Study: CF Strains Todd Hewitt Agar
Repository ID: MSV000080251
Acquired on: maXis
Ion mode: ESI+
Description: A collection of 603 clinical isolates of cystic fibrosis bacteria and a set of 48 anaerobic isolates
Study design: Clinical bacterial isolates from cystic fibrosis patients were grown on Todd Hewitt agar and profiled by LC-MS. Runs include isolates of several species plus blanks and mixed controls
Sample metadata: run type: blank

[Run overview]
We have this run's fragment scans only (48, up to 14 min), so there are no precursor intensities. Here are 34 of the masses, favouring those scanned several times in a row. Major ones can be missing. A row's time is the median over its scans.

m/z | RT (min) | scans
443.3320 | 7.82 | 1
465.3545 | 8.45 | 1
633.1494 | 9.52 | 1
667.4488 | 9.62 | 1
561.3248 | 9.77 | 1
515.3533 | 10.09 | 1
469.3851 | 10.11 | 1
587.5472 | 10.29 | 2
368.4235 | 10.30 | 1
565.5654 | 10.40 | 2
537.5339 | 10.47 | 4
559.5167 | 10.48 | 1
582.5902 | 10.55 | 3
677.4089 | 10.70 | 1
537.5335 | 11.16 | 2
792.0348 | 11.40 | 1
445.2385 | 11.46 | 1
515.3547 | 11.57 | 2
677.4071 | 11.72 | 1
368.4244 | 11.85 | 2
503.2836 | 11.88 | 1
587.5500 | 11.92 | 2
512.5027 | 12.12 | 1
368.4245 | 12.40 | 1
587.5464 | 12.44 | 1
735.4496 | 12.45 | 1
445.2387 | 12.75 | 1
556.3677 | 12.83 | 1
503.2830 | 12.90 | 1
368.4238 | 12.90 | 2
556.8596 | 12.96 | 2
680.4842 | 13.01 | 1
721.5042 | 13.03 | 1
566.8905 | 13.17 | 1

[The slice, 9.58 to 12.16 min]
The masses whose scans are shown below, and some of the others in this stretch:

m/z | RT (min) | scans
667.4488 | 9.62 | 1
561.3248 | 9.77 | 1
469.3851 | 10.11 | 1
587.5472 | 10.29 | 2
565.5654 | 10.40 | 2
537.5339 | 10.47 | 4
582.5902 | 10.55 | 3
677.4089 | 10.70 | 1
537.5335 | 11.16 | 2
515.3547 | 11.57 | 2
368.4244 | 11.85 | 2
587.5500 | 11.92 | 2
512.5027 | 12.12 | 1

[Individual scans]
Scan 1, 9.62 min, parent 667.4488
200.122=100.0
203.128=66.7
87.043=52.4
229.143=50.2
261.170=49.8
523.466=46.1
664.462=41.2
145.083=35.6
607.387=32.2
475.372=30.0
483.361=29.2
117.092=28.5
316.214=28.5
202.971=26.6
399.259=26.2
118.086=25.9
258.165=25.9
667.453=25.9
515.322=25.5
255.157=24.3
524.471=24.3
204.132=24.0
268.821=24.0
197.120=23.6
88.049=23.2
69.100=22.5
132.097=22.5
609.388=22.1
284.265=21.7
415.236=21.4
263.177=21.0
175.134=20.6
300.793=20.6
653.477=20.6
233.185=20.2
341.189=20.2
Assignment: Low-mass fragments fit 118.086 C5H12NO2+, 87.043 C4H7O2+. No formula scored well. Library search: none.

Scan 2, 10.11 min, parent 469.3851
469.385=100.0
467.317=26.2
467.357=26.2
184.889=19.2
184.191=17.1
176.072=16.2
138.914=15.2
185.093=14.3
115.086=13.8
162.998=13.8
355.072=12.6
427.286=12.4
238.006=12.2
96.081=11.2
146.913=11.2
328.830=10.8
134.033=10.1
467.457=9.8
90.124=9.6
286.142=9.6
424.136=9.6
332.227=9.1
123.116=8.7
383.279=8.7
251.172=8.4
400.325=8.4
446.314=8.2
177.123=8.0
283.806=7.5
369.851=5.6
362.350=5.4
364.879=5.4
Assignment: Low-mass fragments fit 123.116 C9H15+, 115.086 C5H11N2O+, 96.081 C6H10N+. No formula scored well. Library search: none.

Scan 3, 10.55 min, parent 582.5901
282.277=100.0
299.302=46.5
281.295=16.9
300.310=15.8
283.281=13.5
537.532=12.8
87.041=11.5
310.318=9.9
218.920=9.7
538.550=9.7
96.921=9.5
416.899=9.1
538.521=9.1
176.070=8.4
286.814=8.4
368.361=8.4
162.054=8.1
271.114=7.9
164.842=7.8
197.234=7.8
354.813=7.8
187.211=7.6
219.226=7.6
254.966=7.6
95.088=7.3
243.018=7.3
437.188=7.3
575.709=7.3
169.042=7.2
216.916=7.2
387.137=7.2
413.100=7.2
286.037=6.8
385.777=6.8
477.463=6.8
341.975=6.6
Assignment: Ion formula probably C36H76N3O2+. This ion alone may not settle the call.
Peak formulas, by exact mass: 538.550: C35H72NO2+ (loss of CH4N2) | 537.532: C34H69N2O2+ (loss of C2H7N) | 368.361: C22H46N3O+ | 299.302: C18H39N2O+ | 282.277: C18H36NO+ | 281.295: C18H37N2+

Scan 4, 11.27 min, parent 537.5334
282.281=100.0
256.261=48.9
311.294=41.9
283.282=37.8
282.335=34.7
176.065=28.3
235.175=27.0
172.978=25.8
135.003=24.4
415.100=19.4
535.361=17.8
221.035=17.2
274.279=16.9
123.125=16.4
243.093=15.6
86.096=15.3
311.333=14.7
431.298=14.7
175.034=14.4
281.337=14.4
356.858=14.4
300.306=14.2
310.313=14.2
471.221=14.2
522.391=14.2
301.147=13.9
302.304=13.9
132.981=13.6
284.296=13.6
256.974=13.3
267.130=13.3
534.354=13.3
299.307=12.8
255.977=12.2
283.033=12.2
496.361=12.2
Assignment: Ion formula probably C34H69N2O2+. Some main peaks are unassigned, so the spectrum may be mixed.

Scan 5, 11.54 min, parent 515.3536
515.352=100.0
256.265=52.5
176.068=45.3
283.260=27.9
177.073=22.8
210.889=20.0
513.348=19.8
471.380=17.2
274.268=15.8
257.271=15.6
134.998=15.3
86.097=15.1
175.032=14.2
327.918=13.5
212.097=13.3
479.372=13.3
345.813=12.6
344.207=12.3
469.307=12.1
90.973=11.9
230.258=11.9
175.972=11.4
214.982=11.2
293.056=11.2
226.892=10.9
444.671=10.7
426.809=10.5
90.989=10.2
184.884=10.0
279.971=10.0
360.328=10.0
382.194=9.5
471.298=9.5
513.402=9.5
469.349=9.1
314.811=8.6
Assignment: Mass differences fit HCl to 479.372, CH2O2 to 469.349. Low-mass fragments fit 86.097 C5H12N+. Commonly read as 86.097 (leucine or isoleucine immonium), though other structures fit. No formula scored well. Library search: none.

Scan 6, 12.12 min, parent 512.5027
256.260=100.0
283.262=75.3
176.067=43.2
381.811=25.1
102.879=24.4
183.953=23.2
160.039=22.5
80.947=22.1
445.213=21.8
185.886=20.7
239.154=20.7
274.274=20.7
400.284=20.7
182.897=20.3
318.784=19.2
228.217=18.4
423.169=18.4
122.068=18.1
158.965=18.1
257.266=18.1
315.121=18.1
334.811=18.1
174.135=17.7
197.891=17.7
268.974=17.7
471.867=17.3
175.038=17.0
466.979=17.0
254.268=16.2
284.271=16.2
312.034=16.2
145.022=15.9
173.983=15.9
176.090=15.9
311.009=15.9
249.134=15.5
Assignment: Ion formula probably C32H66NO3+. Some main peaks are unassigned, so the spectrum may be mixed.

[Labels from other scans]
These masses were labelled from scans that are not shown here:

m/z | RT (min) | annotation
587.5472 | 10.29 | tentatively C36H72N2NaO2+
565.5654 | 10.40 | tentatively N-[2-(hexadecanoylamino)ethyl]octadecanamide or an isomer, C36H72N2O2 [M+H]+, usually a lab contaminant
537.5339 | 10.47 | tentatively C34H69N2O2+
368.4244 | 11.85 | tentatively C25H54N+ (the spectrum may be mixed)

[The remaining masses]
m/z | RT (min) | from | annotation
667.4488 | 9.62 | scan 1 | unknown
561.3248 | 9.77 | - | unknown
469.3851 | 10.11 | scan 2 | unknown
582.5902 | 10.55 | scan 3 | tentatively C36H76N3O2+
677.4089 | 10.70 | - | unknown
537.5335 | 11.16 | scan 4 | tentatively C34H69N2O2+ (the spectrum may be mixed)
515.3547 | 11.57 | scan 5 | unknown
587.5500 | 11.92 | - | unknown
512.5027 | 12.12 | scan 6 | tentatively C32H66NO3+ (the spectrum may be mixed)